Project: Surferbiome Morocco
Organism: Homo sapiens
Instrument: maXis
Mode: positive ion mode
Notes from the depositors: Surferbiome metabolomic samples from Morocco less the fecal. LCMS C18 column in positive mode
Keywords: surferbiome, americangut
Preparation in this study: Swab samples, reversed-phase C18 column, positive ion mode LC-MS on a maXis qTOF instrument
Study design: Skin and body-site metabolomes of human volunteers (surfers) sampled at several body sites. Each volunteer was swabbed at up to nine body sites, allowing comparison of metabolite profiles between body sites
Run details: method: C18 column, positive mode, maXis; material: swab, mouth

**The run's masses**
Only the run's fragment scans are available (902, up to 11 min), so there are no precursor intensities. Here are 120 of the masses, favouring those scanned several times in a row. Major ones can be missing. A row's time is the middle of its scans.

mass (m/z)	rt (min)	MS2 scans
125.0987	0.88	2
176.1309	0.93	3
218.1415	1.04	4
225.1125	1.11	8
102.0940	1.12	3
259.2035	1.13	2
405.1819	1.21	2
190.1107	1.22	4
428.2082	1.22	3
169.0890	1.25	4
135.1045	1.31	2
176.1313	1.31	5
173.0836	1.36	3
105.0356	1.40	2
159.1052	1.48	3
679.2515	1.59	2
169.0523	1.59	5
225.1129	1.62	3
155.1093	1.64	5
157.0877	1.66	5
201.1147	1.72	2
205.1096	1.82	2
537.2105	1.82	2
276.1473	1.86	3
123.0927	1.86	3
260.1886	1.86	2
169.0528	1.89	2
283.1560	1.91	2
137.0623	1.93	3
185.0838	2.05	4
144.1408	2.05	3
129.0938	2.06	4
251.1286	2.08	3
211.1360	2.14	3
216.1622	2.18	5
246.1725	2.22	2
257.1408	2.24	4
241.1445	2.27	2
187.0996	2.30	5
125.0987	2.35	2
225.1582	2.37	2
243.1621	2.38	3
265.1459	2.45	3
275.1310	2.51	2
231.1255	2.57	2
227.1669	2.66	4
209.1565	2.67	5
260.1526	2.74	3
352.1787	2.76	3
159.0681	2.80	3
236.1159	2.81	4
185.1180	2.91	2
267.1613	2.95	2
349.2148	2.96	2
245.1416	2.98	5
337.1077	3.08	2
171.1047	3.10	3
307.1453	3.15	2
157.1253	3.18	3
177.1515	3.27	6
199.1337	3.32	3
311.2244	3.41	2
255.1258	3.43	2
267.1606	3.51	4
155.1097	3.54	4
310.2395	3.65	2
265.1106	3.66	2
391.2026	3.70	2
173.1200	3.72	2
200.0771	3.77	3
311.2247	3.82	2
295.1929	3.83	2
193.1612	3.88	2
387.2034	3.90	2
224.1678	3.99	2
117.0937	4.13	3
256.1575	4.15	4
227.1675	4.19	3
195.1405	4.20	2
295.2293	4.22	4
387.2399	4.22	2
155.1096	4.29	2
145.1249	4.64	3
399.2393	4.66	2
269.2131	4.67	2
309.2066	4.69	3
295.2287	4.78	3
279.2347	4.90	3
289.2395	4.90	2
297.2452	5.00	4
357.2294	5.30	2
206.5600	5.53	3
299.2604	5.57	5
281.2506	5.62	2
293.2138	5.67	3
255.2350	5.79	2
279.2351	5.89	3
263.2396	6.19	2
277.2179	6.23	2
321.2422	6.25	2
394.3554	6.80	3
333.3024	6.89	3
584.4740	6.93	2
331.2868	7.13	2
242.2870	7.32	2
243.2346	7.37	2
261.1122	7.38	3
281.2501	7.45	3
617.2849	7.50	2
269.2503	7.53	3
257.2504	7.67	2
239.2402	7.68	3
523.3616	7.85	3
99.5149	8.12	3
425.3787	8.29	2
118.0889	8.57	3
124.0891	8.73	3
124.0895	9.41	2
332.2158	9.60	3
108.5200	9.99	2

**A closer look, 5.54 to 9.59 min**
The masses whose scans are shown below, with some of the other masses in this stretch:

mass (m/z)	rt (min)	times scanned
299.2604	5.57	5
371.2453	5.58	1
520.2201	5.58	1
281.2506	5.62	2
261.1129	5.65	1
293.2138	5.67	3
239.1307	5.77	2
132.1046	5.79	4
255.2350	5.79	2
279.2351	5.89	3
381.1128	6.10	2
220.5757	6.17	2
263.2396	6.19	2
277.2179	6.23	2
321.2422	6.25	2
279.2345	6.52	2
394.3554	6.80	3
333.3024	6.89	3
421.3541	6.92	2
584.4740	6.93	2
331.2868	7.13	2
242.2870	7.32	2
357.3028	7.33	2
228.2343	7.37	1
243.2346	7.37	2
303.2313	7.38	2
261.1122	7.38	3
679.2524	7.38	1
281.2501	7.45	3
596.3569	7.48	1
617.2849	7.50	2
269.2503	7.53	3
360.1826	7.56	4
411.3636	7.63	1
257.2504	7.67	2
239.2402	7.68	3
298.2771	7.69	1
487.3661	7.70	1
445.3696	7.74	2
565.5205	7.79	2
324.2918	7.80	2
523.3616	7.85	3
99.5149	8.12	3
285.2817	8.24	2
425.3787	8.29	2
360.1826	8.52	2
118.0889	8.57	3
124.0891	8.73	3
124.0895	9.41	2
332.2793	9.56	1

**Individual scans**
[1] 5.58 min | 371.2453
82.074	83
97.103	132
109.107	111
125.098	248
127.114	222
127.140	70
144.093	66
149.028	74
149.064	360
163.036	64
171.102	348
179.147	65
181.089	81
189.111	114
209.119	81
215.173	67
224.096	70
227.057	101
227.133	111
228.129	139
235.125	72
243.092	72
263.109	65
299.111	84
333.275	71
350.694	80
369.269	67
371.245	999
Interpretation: Tentative composition C20H35O6+. This ion alone may not settle the call.

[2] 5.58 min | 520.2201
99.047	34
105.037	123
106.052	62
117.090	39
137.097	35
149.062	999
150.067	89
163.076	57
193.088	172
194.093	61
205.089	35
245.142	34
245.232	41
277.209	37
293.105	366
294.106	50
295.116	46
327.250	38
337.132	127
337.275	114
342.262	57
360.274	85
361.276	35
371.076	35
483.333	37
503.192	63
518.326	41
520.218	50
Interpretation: Ion C26H34NO10+, likely [M+NH4]+ of C26H30O10; structure open. (p = 0.90). Class: Benzene and substituted derivatives. A better scan would help confirm this.
Chance of each structure for C26H30O10 [M+NH4]+:
- O=C(CCC(=O)OCCOCCOC(=O)c1ccccc1)OCCOCCOC(=O)c1ccccc1 (in silico) 0.21
- other 0.79
Peak assignments:
- m/z 149.062 C9H9O2+
- m/z 163.076 C10H11O2+
- m/z 193.088 C11H13O3+
- m/z 293.105 C15H17O6+
- m/z 337.132 C17H21O7+
- m/z 503.192 C26H31O10+
- m/z 520.218 C26H34NO10+ (precursor)

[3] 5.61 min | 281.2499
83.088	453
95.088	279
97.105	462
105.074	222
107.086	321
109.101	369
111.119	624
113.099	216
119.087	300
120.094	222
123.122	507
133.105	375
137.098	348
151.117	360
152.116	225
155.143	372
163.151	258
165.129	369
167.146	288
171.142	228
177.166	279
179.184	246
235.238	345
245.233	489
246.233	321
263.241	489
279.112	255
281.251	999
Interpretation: Composition C18H33O2+; not identified further.

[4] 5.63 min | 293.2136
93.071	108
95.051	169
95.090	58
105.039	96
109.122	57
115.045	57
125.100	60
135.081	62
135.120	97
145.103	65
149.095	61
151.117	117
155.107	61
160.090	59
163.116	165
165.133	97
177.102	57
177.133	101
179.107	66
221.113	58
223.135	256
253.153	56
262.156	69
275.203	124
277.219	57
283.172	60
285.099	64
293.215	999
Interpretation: Tentative composition C18H29O3+.

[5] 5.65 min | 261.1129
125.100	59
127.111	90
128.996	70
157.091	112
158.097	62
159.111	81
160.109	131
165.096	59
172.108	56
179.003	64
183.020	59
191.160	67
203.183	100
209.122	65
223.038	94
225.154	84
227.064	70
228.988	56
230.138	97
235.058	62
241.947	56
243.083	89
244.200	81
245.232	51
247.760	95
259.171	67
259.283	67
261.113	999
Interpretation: Tentative composition C13H18NaO4+. This ion alone may not settle the call.

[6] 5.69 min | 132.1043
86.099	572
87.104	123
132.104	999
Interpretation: Composition C6H14NO2+; not identified further. A better scan would help confirm this.

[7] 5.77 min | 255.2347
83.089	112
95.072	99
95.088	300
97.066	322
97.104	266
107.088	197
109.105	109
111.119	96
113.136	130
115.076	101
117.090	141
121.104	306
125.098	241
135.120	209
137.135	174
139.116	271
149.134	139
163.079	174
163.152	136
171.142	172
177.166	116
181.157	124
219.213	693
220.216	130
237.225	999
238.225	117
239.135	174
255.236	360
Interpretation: Composition C16H31O2+; not identified further. (p = 0.97).
Chance of each structure for C16H30O2 [M+H]+:
- 5-hexadecanolide, CCCCCCCCCCCC1CCCC(=O)O1 0.19
- other 0.81
Peak assignments:
- m/z 97.066 C6H9O+
- m/z 107.088 C8H11+
- m/z 111.119 C8H15+
- m/z 115.076 C6H11O2+
- m/z 117.090 C6H13O2+
- m/z 121.104 C9H13+
- m/z 125.098 C8H13O+
- m/z 135.120 C10H15+
- m/z 137.135 C10H17+
- m/z 177.166 C13H21+
- m/z 219.213 C16H27+
- m/z 237.225 C16H29O+
- m/z 255.236 C16H31O2+ (precursor)

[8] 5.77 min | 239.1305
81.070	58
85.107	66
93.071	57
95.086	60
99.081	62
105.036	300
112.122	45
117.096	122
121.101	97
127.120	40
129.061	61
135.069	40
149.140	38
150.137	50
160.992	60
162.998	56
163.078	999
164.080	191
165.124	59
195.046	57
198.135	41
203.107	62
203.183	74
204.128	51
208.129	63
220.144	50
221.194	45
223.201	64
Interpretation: Ion C13H19O4+, likely [M+H]+ of C13H18O4; structure open. (p = 0.92). Class: Benzene and substituted derivatives. A better scan would help confirm this.
Peak assignments:
- m/z 81.070 C6H9+
- m/z 93.071 C7H9+
- m/z 95.086 C7H11+
- m/z 99.081 C6H11O+
- m/z 105.036 C7H5O+
- m/z 121.101 C9H13+
- m/z 163.078 C10H11O2+
- m/z 203.107 C13H15O2+

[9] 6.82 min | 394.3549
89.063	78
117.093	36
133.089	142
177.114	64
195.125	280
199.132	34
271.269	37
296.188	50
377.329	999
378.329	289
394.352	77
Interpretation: Composition C21H48NO5+; not identified further. (p = 0.99). Class: Organooxygen compounds.
Peak assignments:
- m/z 195.125 C8H19O5+
- m/z 377.329 C21H45O5+
- m/z 378.329 C20H44NO5+
- m/z 394.352 C21H48NO5+ (precursor)

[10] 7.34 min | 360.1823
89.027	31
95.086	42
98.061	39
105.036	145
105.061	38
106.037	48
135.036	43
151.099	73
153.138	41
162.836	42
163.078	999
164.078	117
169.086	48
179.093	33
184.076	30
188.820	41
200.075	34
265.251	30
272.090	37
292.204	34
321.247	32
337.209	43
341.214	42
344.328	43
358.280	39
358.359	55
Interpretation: Composition C20H26NO5+; not identified further. (p = 0.93).
Peak assignments:
- m/z 95.086 C7H11+
- m/z 151.099 C6H15O4+
- m/z 163.078 C10H11O2+
- m/z 169.086 C9H13O3+

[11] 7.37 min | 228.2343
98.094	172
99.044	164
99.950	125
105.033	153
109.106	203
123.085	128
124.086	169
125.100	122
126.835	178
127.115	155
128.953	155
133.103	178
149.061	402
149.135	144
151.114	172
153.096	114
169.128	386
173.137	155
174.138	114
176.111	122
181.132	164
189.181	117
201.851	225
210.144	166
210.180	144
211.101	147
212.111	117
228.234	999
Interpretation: Formula: undetermined. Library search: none.

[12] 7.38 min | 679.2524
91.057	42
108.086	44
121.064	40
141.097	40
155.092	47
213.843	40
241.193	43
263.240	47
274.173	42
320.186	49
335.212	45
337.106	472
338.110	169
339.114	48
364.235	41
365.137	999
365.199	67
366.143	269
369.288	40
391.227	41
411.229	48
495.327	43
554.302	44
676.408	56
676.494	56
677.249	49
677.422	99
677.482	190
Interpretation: Tentative composition C35H35N8O5S+. (p = 0.57).
Chance of each structure for C35H34N8O5S [M+H]+:
- [C-]#[N+]C(=Cc1cc2c(s1)-c1ccc(N(C)CCOC(=O)NCc3ccc(COc4nc(N)nc5nc[nH]c45)cc3)cc1C2(C)C)C(=O)OC 0.29
- COC(=O)C(C#N)=Cc1cc2c(s1)-c1ccc(N(C)CCOC(=O)NCc3ccc(COc4nc(N)nc5nc[nH]c45)cc3)cc1C2(C)C 0.08
- other 0.63
Peak assignments:
- m/z 91.057 C4H11S+

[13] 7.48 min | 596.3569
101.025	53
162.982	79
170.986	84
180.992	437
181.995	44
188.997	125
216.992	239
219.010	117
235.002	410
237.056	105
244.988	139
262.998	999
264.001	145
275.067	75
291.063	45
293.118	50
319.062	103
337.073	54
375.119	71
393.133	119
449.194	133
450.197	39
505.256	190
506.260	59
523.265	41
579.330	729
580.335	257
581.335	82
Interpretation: Tentative composition C28H55NO10P+. (p = 0.55).
Peak assignments:
- m/z 101.025 C4H5O3+
- m/z 162.982 C4H4O5P+
- m/z 170.986 C6H4O4P+
- m/z 180.992 C4H6O6P+
- m/z 188.997 C6H6O5P+
- m/z 216.992 C7H6O6P+
- m/z 244.988 C8H6O7P+
- m/z 291.063 C11H16O7P+
- m/z 579.330 C28H52O10P+

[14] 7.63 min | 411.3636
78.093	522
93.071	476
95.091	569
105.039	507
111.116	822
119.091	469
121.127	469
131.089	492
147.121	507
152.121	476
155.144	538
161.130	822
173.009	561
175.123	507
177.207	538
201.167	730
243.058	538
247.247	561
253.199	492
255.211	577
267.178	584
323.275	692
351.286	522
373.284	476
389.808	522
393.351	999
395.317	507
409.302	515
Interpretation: Tentative composition C29H47O+. Much of the strong signal is not assigned to this ion.

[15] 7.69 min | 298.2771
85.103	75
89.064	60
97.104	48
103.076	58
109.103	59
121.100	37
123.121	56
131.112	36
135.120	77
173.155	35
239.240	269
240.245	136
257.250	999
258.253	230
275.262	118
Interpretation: Composition C18H36NO2+; not identified further. (p = 0.95).
Peak assignments:
- m/z 85.103 C6H13+
- m/z 103.076 C5H11O2+
- m/z 109.103 C8H13+
- m/z 239.240 C16H31O+
- m/z 257.250 C16H33O2+

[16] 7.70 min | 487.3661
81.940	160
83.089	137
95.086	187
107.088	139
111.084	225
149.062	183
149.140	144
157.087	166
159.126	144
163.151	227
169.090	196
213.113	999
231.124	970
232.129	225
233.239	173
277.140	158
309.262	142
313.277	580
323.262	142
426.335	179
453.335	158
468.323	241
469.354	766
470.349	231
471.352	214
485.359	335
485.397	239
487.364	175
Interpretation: Mass differences fit H2O to 469.354. Small ions: 163.151 C12H19+, 149.140 C5H17N4O+, 107.088 C8H11+. Formula: undetermined. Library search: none.

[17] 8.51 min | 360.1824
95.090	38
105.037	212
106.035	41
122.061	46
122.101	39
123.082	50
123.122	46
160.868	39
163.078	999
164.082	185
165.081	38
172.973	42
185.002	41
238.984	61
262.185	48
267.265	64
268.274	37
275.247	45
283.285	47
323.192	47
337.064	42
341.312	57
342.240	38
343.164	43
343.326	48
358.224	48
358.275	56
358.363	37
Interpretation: Composition C20H26NO5+; not identified further. (p = 0.94).
Peak assignments:
- m/z 122.061 C7H8NO+
- m/z 123.082 C8H11O+
- m/z 163.078 C10H11O2+
- m/z 262.185 C16H24NO2+

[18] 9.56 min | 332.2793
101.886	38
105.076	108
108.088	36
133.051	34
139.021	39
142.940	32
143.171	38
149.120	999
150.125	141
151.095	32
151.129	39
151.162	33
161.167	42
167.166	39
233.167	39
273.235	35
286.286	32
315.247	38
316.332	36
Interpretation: Ranked ion formulas (unconfirmed): C18H38NO4+ 0.09. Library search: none.

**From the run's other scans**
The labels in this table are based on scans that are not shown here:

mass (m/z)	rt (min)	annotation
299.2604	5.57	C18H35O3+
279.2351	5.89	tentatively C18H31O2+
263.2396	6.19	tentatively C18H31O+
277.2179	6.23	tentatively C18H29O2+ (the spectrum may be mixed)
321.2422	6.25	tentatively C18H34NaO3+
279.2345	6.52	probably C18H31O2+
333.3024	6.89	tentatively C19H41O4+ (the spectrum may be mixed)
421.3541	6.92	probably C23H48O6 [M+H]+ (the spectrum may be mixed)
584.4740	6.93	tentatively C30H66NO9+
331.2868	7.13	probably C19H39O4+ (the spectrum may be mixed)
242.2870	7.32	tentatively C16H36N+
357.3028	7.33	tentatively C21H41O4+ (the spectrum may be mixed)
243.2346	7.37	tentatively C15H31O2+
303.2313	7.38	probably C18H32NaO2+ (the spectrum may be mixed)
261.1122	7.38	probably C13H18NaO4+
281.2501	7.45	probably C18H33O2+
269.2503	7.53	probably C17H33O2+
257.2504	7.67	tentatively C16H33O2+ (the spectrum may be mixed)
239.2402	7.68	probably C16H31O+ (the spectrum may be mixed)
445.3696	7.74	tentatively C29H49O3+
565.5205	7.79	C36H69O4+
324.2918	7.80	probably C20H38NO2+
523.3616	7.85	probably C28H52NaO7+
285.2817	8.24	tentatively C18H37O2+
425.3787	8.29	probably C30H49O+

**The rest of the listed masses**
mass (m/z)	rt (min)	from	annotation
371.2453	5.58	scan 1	tentatively C20H35O6+
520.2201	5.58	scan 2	probably C26H30O10 [M+NH4]+
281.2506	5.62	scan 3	probably C18H33O2+
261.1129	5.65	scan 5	tentatively C13H18NaO4+
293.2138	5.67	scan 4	tentatively C18H29O3+
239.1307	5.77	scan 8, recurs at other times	probably C13H18O4 [M+H]+ (perhaps background, or a peak's tail)
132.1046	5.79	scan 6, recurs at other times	probably C6H14NO2+ (perhaps background, or a peak's tail)
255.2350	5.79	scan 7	C16H31O2+
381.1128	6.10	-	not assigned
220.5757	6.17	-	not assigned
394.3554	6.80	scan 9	C21H48NO5+
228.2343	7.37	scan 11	not assigned
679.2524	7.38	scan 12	tentatively C35H35N8O5S+
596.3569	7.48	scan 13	tentatively C28H55NO10P+
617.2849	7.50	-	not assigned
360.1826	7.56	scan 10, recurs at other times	C20H26NO5+ (perhaps background, or a peak's tail)
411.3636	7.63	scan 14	tentatively C29H47O+ (the spectrum may be mixed)
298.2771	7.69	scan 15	C18H36NO2+
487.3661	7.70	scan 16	not assigned
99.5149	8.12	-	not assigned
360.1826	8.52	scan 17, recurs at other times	C20H26NO5+ (perhaps background, or a peak's tail)
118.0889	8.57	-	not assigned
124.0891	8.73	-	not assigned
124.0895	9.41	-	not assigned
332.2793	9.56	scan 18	not assigned